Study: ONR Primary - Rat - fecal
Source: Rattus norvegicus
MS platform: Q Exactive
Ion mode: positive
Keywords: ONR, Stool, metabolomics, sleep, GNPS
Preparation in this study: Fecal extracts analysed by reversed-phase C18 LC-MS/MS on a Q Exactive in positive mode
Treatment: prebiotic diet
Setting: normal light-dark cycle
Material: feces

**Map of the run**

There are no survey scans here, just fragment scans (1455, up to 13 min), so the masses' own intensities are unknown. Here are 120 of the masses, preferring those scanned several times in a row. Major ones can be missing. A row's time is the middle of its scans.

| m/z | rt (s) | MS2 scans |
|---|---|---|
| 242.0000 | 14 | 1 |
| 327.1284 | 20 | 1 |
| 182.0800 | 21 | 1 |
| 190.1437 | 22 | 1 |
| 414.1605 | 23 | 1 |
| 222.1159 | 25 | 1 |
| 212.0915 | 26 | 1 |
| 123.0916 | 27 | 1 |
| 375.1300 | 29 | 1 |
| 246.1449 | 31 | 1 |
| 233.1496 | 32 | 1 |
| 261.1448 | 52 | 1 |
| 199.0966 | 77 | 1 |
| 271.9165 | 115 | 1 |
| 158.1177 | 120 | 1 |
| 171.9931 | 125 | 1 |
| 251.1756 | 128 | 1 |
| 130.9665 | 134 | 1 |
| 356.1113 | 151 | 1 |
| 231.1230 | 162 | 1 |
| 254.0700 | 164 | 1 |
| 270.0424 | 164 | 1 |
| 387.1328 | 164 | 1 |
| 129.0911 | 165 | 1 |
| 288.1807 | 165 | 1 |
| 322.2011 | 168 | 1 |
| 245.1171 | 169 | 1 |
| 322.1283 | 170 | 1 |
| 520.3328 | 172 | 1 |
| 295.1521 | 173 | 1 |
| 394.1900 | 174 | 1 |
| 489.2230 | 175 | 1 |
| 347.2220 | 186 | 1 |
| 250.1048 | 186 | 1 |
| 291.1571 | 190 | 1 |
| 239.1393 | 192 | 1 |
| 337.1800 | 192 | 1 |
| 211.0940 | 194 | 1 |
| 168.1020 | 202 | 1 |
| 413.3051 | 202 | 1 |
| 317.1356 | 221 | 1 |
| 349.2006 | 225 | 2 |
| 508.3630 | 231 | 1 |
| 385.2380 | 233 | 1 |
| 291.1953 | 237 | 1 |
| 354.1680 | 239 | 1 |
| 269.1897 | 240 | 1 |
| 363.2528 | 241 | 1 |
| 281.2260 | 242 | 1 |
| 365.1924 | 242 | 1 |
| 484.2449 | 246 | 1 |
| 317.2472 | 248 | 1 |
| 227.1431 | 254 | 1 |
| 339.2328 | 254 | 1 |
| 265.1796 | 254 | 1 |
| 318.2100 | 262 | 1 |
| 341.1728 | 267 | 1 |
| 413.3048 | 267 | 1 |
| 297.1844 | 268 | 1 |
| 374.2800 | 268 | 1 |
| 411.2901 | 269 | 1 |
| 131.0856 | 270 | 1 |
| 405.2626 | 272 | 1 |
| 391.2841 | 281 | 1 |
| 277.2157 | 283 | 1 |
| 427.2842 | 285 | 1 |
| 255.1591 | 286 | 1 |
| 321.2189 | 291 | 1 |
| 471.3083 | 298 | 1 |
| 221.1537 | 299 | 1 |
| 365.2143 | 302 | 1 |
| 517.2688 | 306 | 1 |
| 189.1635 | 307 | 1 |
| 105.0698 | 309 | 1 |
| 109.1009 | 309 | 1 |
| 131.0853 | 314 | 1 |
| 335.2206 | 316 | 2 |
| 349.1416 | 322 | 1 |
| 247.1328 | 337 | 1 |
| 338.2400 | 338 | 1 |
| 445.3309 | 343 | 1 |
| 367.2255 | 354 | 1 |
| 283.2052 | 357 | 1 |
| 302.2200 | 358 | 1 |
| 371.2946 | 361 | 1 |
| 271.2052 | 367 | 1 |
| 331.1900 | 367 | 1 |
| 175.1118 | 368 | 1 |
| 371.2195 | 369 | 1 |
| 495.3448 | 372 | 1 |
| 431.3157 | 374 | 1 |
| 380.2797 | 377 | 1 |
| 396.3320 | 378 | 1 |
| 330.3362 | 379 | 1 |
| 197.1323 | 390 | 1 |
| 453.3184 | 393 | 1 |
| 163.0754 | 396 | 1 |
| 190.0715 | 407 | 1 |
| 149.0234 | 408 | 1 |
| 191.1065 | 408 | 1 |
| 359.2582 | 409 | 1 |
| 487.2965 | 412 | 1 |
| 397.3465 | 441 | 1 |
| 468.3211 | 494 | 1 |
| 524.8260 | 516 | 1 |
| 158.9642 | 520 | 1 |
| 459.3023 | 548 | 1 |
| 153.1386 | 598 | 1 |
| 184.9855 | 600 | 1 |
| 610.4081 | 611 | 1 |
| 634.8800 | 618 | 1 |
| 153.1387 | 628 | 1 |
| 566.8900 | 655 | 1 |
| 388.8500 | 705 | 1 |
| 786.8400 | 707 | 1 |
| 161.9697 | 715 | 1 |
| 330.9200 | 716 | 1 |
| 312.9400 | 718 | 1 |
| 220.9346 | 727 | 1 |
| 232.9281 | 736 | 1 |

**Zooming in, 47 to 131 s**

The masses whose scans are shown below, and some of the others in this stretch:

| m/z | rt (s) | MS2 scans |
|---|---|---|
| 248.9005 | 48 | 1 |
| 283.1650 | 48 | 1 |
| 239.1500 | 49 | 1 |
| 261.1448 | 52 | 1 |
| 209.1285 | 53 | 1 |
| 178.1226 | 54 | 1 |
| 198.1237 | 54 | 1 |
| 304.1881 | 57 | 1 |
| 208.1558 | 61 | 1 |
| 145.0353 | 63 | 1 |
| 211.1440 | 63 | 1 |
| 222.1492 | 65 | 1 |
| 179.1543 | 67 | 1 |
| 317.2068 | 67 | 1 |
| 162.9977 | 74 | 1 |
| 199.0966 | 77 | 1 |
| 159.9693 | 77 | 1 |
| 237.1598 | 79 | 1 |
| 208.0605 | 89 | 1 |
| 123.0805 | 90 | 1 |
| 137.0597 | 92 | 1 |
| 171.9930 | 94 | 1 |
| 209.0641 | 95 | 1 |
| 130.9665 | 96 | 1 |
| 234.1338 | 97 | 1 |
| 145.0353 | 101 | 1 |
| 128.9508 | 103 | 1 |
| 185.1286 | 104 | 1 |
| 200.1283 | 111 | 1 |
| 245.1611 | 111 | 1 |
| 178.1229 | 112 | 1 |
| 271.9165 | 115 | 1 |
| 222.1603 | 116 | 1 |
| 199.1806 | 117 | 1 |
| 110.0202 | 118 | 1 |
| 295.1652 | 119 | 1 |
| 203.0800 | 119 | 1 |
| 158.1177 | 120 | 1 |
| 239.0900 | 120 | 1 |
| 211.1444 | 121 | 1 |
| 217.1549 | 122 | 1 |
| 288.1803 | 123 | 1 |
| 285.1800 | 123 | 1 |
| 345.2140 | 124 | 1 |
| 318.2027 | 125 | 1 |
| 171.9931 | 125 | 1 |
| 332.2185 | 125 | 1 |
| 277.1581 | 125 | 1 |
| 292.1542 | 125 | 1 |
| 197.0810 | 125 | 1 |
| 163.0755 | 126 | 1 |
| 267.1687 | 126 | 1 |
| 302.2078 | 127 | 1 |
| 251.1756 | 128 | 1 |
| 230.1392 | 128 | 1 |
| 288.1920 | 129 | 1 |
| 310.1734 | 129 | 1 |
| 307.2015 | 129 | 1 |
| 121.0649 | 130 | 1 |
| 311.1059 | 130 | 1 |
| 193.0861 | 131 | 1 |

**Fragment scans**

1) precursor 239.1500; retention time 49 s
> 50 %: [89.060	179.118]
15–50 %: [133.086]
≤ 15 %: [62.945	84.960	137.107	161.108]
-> Tentatively pentaethylene glycol, OCCOCCOCCOCCOCCO or a related isomer (C10H22O6, [M+H]+). This scan alone may not settle the call.
Assigned peaks:
  133.086 C6H13O3+
  89.060 C4H9O2+
Structure candidates for C10H22O6 [M+H]+, most likely first:
  35% pentaethylene glycol, OCCOCCOCCOCCOCCO
  65% other

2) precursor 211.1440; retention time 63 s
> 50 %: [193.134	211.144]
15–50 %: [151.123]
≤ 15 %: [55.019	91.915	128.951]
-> C11H19N2O2+; most likely C11H18N2O2 as [M+H]+. No structure assigned.
Assigned peaks:
  211.144 C11H19N2O2+ (precursor)
  193.134 C11H17N2O+
  151.123 C9H15N2+
  55.019 C3H3O+

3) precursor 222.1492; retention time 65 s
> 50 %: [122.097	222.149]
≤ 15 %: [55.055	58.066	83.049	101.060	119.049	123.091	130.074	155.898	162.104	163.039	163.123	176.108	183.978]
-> Ion formula C13H20NO2+; adduct and structure open.
Assigned peaks:
  222.149 C13H20NO2+ (precursor)
  176.108 C11H14NO+
  162.104 C11H14O+•
  122.097 C8H12N+
  119.049 C8H7O+
  101.060 C5H9O2+
  83.049 C5H7O+
  58.066 C3H8N+
  55.055 C4H7+

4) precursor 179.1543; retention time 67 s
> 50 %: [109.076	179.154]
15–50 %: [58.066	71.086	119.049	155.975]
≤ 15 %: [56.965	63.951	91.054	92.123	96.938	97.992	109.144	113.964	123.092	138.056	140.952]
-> Ion formula C11H19N2+; adduct and structure open.
Assigned peaks:
  179.154 C11H19N2+ (precursor)
  123.092 C7H11N2+
  109.076 C6H9N2+
  91.054 C7H7+
  71.086 C5H11+
  58.066 C3H8N+

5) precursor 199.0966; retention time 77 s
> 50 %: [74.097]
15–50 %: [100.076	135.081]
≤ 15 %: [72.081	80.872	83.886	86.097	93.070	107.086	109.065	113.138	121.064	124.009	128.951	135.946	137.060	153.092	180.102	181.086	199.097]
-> C10H15O4+; most likely C10H14O4 as [M+H]+. No structure assigned. Some main peaks are unassigned, so the spectrum may be mixed.

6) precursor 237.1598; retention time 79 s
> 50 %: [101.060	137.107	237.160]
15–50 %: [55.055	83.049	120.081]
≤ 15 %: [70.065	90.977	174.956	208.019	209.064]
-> Ion formula C13H21N2O2+; adduct and structure open.
Assigned peaks:
  237.160 C13H21N2O2+ (precursor)
  137.107 C8H13N2+
  120.081 C8H10N+
  101.060 C5H9O2+
  83.049 C5H7O+
  70.065 C4H8N+
  55.055 C4H7+

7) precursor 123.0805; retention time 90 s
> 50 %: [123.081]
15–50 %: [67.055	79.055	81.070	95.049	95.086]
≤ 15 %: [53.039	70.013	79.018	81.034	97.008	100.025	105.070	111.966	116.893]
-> Ion formula C8H11O+; adduct and structure open.
Assigned peaks:
  123.081 C8H11O+ (precursor)
  105.070 C8H9+
  95.086 C7H11+
  95.049 C6H7O+
  81.070 C6H9+
  81.034 C5H5O+
  79.055 C6H7+
  79.018 C5H3O+
  67.055 C5H7+
  53.039 C4H5+

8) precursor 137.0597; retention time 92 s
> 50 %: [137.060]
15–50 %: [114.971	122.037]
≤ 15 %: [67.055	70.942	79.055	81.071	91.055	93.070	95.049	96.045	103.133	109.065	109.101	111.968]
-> Ion formula C8H9O2+; adduct and structure open.
Assigned peaks:
  137.060 C8H9O2+ (precursor)
  122.037 C7H6O2+•
  109.065 C7H9O+
  95.049 C6H7O+
  93.070 C7H9+
  91.055 C7H7+
  81.071 C6H9+
  79.055 C6H7+
  67.055 C5H7+

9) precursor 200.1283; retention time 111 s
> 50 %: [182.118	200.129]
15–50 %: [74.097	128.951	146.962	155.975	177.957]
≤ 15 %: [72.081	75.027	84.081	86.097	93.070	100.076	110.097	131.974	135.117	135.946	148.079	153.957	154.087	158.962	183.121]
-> Ion formula C10H18NO3+; adduct and structure open.
Assigned peaks:
  200.129 C10H18NO3+ (precursor)
  182.118 C10H16NO2+
  154.087 C8H12NO2+
  110.097 C7H12N+
  100.076 C5H10NO+
  93.070 C7H9+
  86.097 C5H12N+
  84.081 C5H10N+
  74.097 C4H12N+
  72.081 C4H10N+

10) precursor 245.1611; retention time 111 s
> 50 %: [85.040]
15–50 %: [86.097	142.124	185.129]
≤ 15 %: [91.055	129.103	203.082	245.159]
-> Tentative composition C10H21N4O3+.
Assigned peaks:
  245.159 C10H21N4O3+ (precursor)
  185.129 C9H17N2O2+
  142.124 C8H16NO+
  129.103 C6H13N2O+
  91.055 C7H7+
  86.097 C5H12N+
  85.040 C3H5N2O+

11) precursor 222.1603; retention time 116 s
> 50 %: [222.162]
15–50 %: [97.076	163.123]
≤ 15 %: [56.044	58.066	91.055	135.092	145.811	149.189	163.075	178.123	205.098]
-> Tentative composition C12H20N3O+.
Assigned peaks:
  222.162 C12H20N3O+ (precursor)
  178.123 C11H16NO+
  163.123 C10H15N2+
  135.092 C8H11N2+
  97.076 C5H9N2+
  91.055 C7H7+
  58.066 C3H8N+

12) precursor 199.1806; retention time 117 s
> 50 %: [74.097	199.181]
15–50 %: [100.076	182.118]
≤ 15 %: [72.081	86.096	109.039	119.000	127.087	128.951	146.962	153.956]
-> C11H23N2O+; most likely C11H22N2O as [M+H]+. No structure assigned.
Assigned peaks:
  199.181 C11H23N2O+ (precursor)
  127.087 C6H11N2O+
  100.076 C5H10NO+
  86.096 C5H12N+
  74.097 C4H12N+
  72.081 C4H10N+
Structure candidates for C11H22N2O [M+H]+, most likely first:
  17% 3-cyclohexyl-1,1-diethylurea, CCN(CC)C(=O)NC1CCCCC1
  83% other

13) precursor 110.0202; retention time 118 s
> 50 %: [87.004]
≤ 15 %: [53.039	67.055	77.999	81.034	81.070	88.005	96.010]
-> Reads as inorganic or metal-containing ion. This scan alone may not settle the call.

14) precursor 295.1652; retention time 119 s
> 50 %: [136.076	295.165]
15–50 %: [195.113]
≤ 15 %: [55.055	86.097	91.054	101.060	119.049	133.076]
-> C15H23N2O4+; most likely C15H22N2O4 as [M+H]+. No structure assigned.
Assigned peaks:
  295.165 C15H23N2O4+ (precursor)
  195.113 C10H15N2O2+
  136.076 C8H10NO+
  119.049 C8H7O+
  101.060 C5H9O2+
  91.054 C7H7+
  86.097 C5H12N+
  55.055 C4H7+
Structure candidates for C15H22N2O4 [M+H]+, most likely first:
  15% H-Tyr-Ile-OH, CCC(C)C(NC(=O)C(N)Cc1ccc(O)cc1)C(=O)O
  9% H-Tyr-Leu-OH, CC(C)CC(NC(=O)C(N)Cc1ccc(O)cc1)C(=O)O
  76% other

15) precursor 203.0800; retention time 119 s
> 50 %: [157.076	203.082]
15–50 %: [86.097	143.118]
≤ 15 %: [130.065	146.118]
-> Low-mass fragments fit 157.076 C10H9N2+, 130.065 C9H8N+.

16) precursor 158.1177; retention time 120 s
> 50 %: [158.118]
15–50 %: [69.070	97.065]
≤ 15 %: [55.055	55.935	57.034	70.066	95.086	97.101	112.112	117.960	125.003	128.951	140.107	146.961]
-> Ion formula C8H16NO2+; adduct and structure open.
Assigned peaks:
  158.118 C8H16NO2+ (precursor)
  140.107 C8H14NO+
  112.112 C7H14N+
  97.101 C7H13+
  97.065 C6H9O+
  95.086 C7H11+
  70.066 C4H8N+
  69.070 C5H9+
  57.034 C3H5O+
  55.055 C4H7+

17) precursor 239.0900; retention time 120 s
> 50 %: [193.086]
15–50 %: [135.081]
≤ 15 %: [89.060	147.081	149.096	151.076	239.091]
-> C12H15O5+; most likely C12H14O5 as [M+H]+. No structure assigned.
Assigned peaks:
  239.091 C12H15O5+ (precursor)
  193.086 C11H13O3+
  151.076 C9H11O2+
  147.081 C10H11O+
  135.081 C9H11O+
  89.060 C4H9O2+

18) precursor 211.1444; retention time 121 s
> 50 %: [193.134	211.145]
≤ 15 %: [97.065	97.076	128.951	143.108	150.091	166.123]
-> C11H19N2O2+; most likely C11H18N2O2 as [M+H]+. No structure assigned.
Assigned peaks:
  211.145 C11H19N2O2+ (precursor)
  193.134 C11H17N2O+
  166.123 C10H16NO+
  150.091 C9H12NO+
  97.076 C5H9N2+
  97.065 C6H9O+

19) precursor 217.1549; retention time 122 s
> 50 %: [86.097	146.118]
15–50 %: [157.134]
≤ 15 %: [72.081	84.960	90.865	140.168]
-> C10H21N2O3+; most likely C10H20N2O3 as [M+H]+. No structure assigned. Class: Carboxylic acids and derivatives.
Assigned peaks:
  157.134 C8H17N2O+
  146.118 C7H16NO2+
  86.097 C5H12N+
  72.081 C4H10N+

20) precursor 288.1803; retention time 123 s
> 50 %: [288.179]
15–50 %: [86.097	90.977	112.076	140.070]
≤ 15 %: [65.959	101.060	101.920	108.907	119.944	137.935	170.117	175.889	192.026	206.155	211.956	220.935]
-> Ion formula C14H26NO5+; adduct and structure open. This scan alone may not settle the call.

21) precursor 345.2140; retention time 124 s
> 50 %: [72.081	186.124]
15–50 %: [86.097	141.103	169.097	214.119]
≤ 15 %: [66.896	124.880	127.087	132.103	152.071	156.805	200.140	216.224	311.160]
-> C15H29N4O5+; most likely C15H28N4O5 as [M+H]+. No structure assigned.
Assigned peaks:
  214.119 C9H16N3O3+
  200.140 C9H18N3O2+
  186.124 C8H16N3O2+
  169.097 C8H13N2O2+
  152.071 C8H10NO2+
  141.103 C7H13N2O+
  127.087 C6H11N2O+
  86.097 C5H12N+
  72.081 C4H10N+
Structure candidates for C15H28N4O5 [M+H]+, most likely first:
  11% Asn-Val-Ile, CCC(C)C(NC(=O)C(NC(=O)C(N)CC(N)=O)C(C)C)C(=O)O
  5% Asn-Val-Leu, CC(C)CC(NC(=O)C(NC(=O)C(N)CC(N)=O)C(C)C)C(=O)O
  84% other

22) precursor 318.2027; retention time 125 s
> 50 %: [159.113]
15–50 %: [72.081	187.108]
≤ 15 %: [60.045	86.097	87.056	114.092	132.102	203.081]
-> C14H28N3O5+; most likely C14H27N3O5 as [M+H]+. No structure assigned. Class: Carboxylic acids and derivatives.
Assigned peaks:
  187.108 C8H15N2O3+
  159.113 C7H15N2O2+
  114.092 C6H12NO+
  87.056 C3H7N2O+
  86.097 C5H12N+
  72.081 C4H10N+
  60.045 C2H6NO+
Structure candidates for C14H27N3O5 [M+H]+, most likely first:
  15% Ser-Val-Leu, CC(C)CC(NC(=O)C(NC(=O)C(N)CO)C(C)C)C(=O)O
  12% Ser-Val-Ile, CCC(C)C(NC(=O)C(NC(=O)C(N)CO)C(C)C)C(=O)O
  73% other

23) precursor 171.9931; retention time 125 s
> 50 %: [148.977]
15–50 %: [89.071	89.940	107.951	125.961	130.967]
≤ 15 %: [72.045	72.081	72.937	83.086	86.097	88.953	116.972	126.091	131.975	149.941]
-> Reads as inorganic or metal-containing ion.

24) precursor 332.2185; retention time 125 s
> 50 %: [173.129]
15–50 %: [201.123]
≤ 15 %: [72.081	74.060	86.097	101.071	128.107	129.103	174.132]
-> C15H30N3O5+; most likely C15H29N3O5 as [M+H]+. No structure assigned.
Assigned peaks:
  201.123 C9H17N2O3+
  173.129 C8H17N2O2+
  128.107 C7H14NO+
  101.071 C4H9N2O+
  86.097 C5H12N+
  72.081 C4H10N+
Structure candidates for C15H29N3O5 [M+H]+, most likely first:
  21% Thr-Val-Leu, CC(C)CC(NC(=O)C(NC(=O)C(N)C(C)O)C(C)C)C(=O)O
  9% Thr-Val-Ile, CCC(C)C(NC(=O)C(NC(=O)C(N)C(C)O)C(C)C)C(=O)O
  70% other

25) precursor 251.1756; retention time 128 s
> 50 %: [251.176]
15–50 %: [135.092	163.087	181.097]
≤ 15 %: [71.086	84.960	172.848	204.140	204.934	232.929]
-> C14H23N2O2+; most likely C14H22N2O2 as [M+H]+. No structure assigned.
Assigned peaks:
  251.176 C14H23N2O2+ (precursor)
  204.140 C13H18NO+
  181.097 C9H13N2O2+
  163.087 C9H11N2O+
  135.092 C8H11N2+
  71.086 C5H11+

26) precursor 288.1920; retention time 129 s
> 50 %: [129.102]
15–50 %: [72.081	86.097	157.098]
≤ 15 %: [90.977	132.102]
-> C13H26N3O4+; most likely C13H25N3O4 as [M+H]+. No structure assigned.
Assigned peaks:
  157.098 C7H13N2O2+
  132.102 C6H14NO2+
  129.102 C6H13N2O+
  86.097 C5H12N+
  72.081 C4H10N+
Structure candidates for C13H25N3O4 [M+H]+, most likely first:
  32% Gly-Val-Leu, CC(C)CC(NC(=O)C(NC(=O)CN)C(C)C)C(=O)O
  7% Gly-Val-Ile, CCC(C)C(NC(=O)C(NC(=O)CN)C(C)C)C(=O)O
  61% other

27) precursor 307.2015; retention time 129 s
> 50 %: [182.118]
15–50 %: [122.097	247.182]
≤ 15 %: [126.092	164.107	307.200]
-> Tentative composition C17H27N2O3+.
Assigned peaks:
  307.200 C17H27N2O3+ (precursor)
  247.182 C15H23N2O+
  182.118 C10H16NO2+
  164.107 C10H14NO+
  122.097 C8H12N+

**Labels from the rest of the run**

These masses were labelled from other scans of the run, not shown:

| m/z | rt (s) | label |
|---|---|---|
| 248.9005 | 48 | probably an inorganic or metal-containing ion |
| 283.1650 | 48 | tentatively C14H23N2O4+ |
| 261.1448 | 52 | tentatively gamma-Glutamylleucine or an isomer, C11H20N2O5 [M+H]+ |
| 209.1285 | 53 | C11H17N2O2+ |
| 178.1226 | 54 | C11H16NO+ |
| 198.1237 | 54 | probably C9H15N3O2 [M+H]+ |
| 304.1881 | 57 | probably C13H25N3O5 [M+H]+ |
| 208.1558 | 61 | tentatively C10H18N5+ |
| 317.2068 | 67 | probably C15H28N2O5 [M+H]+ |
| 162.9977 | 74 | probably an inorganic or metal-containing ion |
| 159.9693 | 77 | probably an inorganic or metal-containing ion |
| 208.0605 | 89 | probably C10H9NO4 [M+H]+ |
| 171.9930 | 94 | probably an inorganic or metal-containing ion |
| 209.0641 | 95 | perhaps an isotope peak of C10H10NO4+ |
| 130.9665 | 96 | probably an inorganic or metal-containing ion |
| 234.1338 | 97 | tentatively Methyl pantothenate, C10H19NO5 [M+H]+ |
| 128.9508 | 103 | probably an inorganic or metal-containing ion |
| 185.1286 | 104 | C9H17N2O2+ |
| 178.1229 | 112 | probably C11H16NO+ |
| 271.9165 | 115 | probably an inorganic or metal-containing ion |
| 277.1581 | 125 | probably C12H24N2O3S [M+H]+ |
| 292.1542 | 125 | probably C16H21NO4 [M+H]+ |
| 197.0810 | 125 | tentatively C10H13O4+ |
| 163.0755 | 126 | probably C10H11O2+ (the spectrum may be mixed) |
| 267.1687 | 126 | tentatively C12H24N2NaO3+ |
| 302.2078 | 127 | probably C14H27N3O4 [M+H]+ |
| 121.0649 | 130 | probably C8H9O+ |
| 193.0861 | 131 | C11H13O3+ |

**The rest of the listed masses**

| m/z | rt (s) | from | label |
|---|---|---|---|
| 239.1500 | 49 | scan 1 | tentatively pentaethylene glycol or an isomer, C10H22O6 [M+H]+, usually a lab contaminant |
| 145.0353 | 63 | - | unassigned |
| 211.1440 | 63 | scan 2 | probably C11H18N2O2 [M+H]+ |
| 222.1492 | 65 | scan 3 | C13H20NO2+ |
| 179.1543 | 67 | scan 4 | C11H19N2+ |
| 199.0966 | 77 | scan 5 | probably C10H14O4 [M+H]+ (the spectrum may be mixed) |
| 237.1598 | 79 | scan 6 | C13H21N2O2+ |
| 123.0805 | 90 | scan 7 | C8H11O+ |
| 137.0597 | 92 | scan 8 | C8H9O2+ |
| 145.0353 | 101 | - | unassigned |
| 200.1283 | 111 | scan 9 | C10H18NO3+ |
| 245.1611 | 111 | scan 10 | tentatively C10H21N4O3+ |
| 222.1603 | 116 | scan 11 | tentatively C12H20N3O+ |
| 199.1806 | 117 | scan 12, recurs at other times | probably C11H22N2O [M+H]+ (perhaps background, or a peak's tail) |
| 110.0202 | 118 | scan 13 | probably an inorganic or metal-containing ion |
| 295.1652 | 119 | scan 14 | probably C15H22N2O4 [M+H]+ |
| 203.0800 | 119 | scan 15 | unassigned |
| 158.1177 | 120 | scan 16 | C8H16NO2+ |
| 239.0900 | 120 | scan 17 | probably C12H14O5 [M+H]+ |
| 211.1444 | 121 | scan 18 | probably C11H18N2O2 [M+H]+ |
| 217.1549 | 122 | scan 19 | probably C10H20N2O3 [M+H]+ |
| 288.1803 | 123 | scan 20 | probably C14H26NO5+ |
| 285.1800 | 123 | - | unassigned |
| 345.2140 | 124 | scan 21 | probably C15H28N4O5 [M+H]+ |
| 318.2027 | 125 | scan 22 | probably C14H27N3O5 [M+H]+ |
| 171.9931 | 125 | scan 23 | probably an inorganic or metal-containing ion |
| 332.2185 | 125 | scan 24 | probably C15H29N3O5 [M+H]+ |
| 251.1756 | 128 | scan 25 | probably C14H22N2O2 [M+H]+ |
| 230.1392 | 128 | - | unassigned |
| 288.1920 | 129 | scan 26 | probably C13H25N3O4 [M+H]+ |
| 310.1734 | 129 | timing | probably [M+Na]+ of the molecule that gives 288.1920 (C13H25N3O4) |
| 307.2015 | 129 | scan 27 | tentatively C17H27N2O3+ |
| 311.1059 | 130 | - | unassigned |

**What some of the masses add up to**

- At 129 s, 2 masses probably come from one molecule, C13H25N3O4: 288.1920 [M+H]+ and 310.1734 [M+Na]+.